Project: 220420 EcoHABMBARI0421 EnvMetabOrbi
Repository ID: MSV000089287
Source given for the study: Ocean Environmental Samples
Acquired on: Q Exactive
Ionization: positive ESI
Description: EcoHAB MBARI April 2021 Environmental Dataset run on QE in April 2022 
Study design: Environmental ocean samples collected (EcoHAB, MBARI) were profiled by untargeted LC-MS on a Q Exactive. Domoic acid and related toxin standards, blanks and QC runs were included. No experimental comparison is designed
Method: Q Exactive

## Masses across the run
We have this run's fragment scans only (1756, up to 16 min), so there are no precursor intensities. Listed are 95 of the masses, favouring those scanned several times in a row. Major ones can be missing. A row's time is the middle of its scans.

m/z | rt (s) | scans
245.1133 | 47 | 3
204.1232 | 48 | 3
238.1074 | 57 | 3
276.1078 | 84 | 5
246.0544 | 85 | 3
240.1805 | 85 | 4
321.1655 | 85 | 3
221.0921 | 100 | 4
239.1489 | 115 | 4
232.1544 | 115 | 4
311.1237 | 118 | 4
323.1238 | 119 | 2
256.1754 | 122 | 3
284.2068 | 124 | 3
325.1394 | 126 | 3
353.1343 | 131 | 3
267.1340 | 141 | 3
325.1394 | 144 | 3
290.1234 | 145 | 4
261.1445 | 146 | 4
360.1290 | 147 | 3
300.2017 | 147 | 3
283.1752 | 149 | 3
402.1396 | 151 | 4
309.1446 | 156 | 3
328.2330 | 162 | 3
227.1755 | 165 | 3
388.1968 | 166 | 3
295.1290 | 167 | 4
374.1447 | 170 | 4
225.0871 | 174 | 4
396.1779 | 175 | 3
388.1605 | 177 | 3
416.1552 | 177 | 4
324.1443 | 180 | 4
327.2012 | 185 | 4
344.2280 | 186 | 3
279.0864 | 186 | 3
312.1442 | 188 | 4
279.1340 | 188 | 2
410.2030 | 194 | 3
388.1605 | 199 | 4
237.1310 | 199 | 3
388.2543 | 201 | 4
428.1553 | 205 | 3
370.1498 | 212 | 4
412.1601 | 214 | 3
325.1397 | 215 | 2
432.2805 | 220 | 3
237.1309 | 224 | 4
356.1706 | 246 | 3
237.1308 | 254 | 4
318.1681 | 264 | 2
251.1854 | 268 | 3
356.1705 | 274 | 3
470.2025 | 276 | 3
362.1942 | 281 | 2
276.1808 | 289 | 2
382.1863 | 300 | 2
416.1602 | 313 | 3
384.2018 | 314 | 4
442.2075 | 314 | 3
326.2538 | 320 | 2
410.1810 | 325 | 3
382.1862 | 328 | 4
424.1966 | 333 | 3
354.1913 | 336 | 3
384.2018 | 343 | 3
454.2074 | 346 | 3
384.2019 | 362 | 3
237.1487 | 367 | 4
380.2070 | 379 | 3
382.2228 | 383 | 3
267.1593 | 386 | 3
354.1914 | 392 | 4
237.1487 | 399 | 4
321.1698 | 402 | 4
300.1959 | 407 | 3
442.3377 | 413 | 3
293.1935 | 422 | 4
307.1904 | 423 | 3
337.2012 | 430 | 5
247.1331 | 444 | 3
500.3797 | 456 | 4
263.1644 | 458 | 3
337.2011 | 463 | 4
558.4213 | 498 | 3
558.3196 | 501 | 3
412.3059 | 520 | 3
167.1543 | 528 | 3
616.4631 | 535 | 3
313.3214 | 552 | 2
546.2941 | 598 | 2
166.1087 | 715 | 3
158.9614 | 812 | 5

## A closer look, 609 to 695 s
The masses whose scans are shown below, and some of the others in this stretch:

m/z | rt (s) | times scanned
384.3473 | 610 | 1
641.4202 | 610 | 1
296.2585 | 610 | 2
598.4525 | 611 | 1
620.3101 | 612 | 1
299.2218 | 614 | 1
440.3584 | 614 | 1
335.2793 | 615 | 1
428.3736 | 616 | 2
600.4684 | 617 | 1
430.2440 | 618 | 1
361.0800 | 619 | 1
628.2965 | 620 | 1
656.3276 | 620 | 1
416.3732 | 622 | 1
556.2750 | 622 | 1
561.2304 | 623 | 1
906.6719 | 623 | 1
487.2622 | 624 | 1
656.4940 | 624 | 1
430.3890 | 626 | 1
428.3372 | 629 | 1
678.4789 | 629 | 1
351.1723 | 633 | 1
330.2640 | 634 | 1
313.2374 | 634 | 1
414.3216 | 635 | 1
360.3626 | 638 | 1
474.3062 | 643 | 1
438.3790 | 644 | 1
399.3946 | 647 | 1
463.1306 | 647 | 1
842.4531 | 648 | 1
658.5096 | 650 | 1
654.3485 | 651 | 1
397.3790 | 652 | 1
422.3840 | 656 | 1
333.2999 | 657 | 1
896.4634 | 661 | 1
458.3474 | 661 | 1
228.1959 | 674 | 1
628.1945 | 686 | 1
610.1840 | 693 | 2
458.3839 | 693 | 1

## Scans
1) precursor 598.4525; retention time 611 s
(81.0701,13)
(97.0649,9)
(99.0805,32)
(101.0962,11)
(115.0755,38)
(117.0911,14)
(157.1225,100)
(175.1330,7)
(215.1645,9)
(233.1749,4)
Likely formula C30H60O10 ([M+NH4]+, ion C30H64NO10+).
Peaks: 81.0701 C6H9+; 97.0649 C6H9O+; 99.0805 C6H11O+; 101.0962 C6H13O+; 115.0755 C6H11O2+; 117.0911 C6H13O2+; 157.1225 C9H17O2+; 175.1330 C9H19O3+; 215.1645 C12H23O3+
Possible structures for C30H60O10 [M+NH4]+ (probability): C=CCOCC(C)OCC(C)OCC(C)OCC(C)OCC(C)OCC(C)OCC(C)OCC(C)OCC(C)O (in silico) (0.16); C=CCOC(C)COC(C)COC(C)COC(C)COC(C)COC(C)COC(C)COC(C)COC(C)CO (in silico) (0.04); 1,5,9,13,17,21,25,29,33,37-decaoxacyclotetracontane, C1COCCCOCCCOCCCOCCCOCCCOCCCOCCCOCCCOCCCOC1 (0.03); not listed (0.77)

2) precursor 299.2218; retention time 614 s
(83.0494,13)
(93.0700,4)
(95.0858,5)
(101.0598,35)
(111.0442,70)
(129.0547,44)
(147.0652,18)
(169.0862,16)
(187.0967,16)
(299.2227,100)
Likely formula C17H30O4 ([M+H]+, ion C17H31O4+). Class: Fatty Acyls.
Peaks: 83.0494 C5H7O+; 93.0700 C7H9+; 95.0858 C7H11+; 101.0598 C5H9O2+; 111.0442 C6H7O2+; 129.0547 C6H9O3+; 147.0652 C6H11O4+; 169.0862 C9H13O3+; 187.0967 C9H15O4+; 299.2227 C17H31O4+ (precursor)

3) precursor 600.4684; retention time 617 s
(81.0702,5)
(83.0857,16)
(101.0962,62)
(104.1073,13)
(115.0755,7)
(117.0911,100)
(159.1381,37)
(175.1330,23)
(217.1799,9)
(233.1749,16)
Likely formula C30H62O10 ([M+NH4]+, ion C30H66NO10+).
Peaks: 81.0702 C6H9+; 83.0857 C6H11+; 101.0962 C6H13O+; 115.0755 C6H11O2+; 117.0911 C6H13O2+; 159.1381 C9H19O2+; 175.1330 C9H19O3+; 217.1799 C12H25O3+; 233.1749 C12H25O4+
Possible structures for C30H62O10 [M+NH4]+ (probability): CC(O)COC(C)COC(C)COC(C)COC(C)COC(C)COC(C)COC(C)COC(C)COC(C)C (in silico) (0.12); not listed (0.88)

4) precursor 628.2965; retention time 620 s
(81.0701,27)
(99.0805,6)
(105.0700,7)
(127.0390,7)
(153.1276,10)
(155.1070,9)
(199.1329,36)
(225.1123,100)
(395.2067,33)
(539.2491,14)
Best ion formula, uncertain: C30H46NO13+.
Peaks: 81.0701 C6H9+; 99.0805 C6H11O+; 105.0700 C8H9+; 127.0390 C6H7O3+; 153.1276 C10H17O+; 155.1070 C9H15O2+; 199.1329 C11H19O3+; 225.1123 C12H17O4+; 395.2067 C21H31O7+; 539.2491 C27H39O11+ loss of C3H7NO2

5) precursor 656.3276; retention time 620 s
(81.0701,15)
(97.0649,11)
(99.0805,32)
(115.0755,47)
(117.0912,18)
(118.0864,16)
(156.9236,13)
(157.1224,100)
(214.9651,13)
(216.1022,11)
Candidate ion formulas, none certain: C32H50NO13+ 0.64. Assuming C32H50NO13+: fragment formulas: 216.1022 C13H14NO2+, 157.1224 C9H17O2+, 117.0912 C6H13O2+, 115.0755 C6H11O2+, 99.0805 C6H11O+, 97.0649 C6H9O+, 81.0701 C6H9+.

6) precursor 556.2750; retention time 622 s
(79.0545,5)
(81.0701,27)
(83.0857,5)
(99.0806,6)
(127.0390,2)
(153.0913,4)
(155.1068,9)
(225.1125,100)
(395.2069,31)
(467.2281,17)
Likely formula C27H38O11 ([M+NH4]+, ion C27H42NO11+).
Peaks: 79.0545 C6H7+; 81.0701 C6H9+; 83.0857 C6H11+; 99.0806 C6H11O+; 155.1068 C9H15O2+; 225.1125 C12H17O4+; 395.2069 C21H31O7+; 467.2281 C24H35O9+ loss of C3H7NO2
Possible structures for C27H38O11 [M+NH4]+ (probability): C=CC(=O)OCC(CC)(COCCC(=O)OCC(CC)(COC(=O)C=C)COC(=O)C=C)COC(=O)C=C (0.46); C=CC(=O)OCCC(=O)OCC(CC)(COCC(CC)(COC(=O)C=C)COC(=O)C=C)COC(=O)C=C (in silico) (0.04); not listed (0.50)

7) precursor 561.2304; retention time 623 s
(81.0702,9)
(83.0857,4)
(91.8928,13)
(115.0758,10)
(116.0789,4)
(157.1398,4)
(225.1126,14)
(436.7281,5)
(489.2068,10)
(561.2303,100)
Comes out with scan 6, and the two masses fit one molecule, C27H38O11, as [M+NH4]+ there and [M+Na]+ here. The ion is then C27H38NaO11+.

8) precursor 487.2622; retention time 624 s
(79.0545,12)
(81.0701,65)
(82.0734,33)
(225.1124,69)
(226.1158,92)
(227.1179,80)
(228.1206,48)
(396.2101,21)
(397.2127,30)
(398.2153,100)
Small ions: 81.0701 C6H9+, 79.0545 C6H7+.

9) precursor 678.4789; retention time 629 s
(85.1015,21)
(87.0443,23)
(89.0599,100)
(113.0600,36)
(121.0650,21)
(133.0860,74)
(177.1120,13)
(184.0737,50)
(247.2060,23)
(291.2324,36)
Small ions: 133.0860 C6H13O3+, 121.0650 C8H9O+, 113.0600 C6H9O2+, 89.0599 C4H9O2+, 87.0443 C4H7O2+, 85.1015 C6H13+. Often a marker: 133.0860 (polyethylene glycol unit), 89.0599 (polyethylene glycol unit); isomers are possible.

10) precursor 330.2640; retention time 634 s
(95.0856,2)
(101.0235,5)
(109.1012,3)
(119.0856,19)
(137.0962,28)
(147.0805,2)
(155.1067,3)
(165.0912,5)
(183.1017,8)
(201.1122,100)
Composition C18H36NO4+; not identified further.
Peaks: 101.0235 C4H5O3+; 119.0856 C9H11+; 137.0962 C9H13O+; 165.0912 C10H13O2+; 201.1122 C10H17O4+

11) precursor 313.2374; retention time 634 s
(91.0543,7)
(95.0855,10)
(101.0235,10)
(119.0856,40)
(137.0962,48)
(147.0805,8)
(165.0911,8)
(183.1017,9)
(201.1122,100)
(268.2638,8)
Likely formula C18H32O4 ([M+H]+, ion C18H33O4+).
Peaks: 91.0543 C7H7+; 95.0855 C7H11+; 101.0235 C4H5O3+; 119.0856 C9H11+; 137.0962 C9H13O+; 147.0805 C10H11O+; 165.0911 C10H13O2+; 183.1017 C10H15O3+; 201.1122 C10H17O4+

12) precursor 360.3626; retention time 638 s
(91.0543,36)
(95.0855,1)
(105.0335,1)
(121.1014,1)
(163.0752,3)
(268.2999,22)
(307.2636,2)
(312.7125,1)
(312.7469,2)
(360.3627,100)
Cetalkonium, CCCCCCCCCCCCCCCC[N+](C)(C)Cc1ccccc1 or a close isomer (C25H46N, [M]+).
Peaks: 91.0543 C7H7+; 95.0855 C7H11+; 268.2999 C18H38N+ loss of C7H8; 360.3627 C25H46N+ (precursor)

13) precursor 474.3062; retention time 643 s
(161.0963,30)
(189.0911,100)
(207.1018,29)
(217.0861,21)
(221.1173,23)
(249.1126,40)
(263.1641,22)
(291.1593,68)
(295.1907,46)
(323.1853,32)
Likely formula C24H40O8 ([M+NH4]+, ion C24H44NO8+).
Peaks: 161.0963 C11H13O+; 189.0911 C12H13O2+; 207.1018 C12H15O3+; 217.0861 C13H13O3+; 221.1173 C13H17O3+; 249.1126 C14H17O4+; 295.1907 C17H27O4+

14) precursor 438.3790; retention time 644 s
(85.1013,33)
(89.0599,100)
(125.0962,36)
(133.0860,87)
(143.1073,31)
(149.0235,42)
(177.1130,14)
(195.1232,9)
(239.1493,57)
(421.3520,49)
Likely formula C23H48O6 ([M+NH4]+, ion C23H52NO6+). Class: Organooxygen compounds.
Peaks: 85.1013 C6H13+; 125.0962 C8H13O+; 143.1073 C8H15O2+; 195.1232 C8H19O5+; 239.1493 C10H23O6+; 421.3520 C23H49O6+ loss of NH3

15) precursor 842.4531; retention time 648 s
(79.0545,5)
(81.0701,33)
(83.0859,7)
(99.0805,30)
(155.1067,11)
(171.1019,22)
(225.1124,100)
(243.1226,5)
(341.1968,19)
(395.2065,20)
Small ions: 171.1019 C9H15O3+, 155.1067 C9H15O2+, 99.0805 C6H11O+, 83.0859 C6H11+, 81.0701 C6H9+, 79.0545 C6H7+.

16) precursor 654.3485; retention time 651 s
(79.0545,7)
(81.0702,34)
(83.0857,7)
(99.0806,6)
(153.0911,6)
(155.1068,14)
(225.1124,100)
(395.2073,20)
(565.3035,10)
Candidate ion formulas, none certain: C33H52NO12+ 0.81. If right, neutral C33H48O12, [M+NH4]+. Assuming C33H52NO12+: assigned ions: 395.2073 C21H31O7+, 225.1124 C12H17O4+, 155.1068 C9H15O2+, 153.0911 C9H13O2+, 99.0806 C6H11O+, 83.0857 C6H11+, 81.0702 C6H9+, 79.0545 C6H7+.

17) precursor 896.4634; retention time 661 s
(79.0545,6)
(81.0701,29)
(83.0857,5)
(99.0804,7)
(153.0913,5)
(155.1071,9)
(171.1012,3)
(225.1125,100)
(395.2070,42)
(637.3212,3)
Small ions: 155.1071 C9H15O2+, 99.0804 C6H11O+, 81.0701 C6H9+, 79.0545 C6H7+.

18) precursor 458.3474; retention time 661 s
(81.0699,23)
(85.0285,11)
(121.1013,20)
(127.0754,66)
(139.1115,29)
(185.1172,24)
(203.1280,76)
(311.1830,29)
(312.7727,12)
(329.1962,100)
Likely formula C25H44O6 ([M+NH4]+, ion C25H48NO6+).
Peaks: 81.0699 C6H9+; 85.0285 C4H5O2+; 121.1013 C9H13+; 127.0754 C7H11O2+; 139.1115 C9H15O+; 185.1172 C10H17O3+; 203.1280 C10H19O4+; 329.1962 C17H29O6+

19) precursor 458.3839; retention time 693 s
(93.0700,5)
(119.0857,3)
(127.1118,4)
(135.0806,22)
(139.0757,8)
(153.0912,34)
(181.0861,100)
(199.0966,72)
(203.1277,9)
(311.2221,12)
Composition C26H52NO5+; not identified further.
Peaks: 93.0700 C7H9+; 127.1118 C8H15O+; 135.0806 C9H11O+; 139.0757 C8H11O2+; 153.0912 C9H13O2+; 181.0861 C10H13O3+; 199.0966 C10H15O4+; 203.1277 C10H19O4+

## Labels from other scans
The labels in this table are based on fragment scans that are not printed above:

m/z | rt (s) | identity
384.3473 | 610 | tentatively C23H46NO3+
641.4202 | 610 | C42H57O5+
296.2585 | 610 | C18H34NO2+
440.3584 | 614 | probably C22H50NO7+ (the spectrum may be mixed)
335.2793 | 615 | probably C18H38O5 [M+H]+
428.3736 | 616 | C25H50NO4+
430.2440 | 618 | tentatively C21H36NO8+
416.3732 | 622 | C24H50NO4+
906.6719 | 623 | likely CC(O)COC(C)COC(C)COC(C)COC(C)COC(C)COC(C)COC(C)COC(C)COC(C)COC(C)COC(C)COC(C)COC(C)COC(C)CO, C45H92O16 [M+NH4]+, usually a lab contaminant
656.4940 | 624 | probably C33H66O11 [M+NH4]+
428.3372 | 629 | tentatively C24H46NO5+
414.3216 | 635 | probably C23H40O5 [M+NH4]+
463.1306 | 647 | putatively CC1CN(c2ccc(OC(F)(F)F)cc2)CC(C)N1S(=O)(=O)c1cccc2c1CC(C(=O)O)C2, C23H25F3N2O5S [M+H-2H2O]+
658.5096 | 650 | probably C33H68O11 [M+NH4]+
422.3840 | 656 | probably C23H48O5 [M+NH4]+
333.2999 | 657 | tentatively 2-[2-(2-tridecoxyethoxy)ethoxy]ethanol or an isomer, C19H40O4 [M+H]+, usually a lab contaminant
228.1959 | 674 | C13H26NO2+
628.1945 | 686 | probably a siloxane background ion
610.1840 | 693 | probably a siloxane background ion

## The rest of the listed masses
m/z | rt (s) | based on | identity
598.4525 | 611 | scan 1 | probably C30H60O10 [M+NH4]+
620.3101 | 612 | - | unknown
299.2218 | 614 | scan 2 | probably C17H30O4 [M+H]+
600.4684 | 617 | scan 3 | probably C30H62O10 [M+NH4]+
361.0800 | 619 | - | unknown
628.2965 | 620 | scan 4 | tentatively C30H46NO13+
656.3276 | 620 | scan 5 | unknown
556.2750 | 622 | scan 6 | probably C27H38O11 [M+NH4]+
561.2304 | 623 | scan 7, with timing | probably [M+Na]+ of the molecule that gives 556.2750 (C27H38O11)
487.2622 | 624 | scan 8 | unknown
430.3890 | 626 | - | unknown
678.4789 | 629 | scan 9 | unknown
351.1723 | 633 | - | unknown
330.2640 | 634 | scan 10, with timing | probably [M+NH4]+ of the molecule that gives 313.2374 (C18H32O4)
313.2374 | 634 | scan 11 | probably C18H32O4 [M+H]+
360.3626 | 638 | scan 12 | Cetalkonium or an isomer, C25H46N [M]+, usually a lab contaminant
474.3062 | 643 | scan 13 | probably C24H40O8 [M+NH4]+
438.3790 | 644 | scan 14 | probably C23H48O6 [M+NH4]+
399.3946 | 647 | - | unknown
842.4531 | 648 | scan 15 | unknown
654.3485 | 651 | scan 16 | unknown
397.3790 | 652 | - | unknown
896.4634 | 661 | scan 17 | unknown
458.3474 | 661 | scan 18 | probably C25H44O6 [M+NH4]+
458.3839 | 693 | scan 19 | C26H52NO5+

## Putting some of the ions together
- At 622 s, 2 masses probably come from one molecule, C27H38O11: 556.2750 [M+NH4]+ and 561.2304 [M+Na]+.
- At 634 s, 2 masses probably come from one molecule, C18H32O4: 313.2374 [M+H]+ and 330.2640 [M+NH4]+.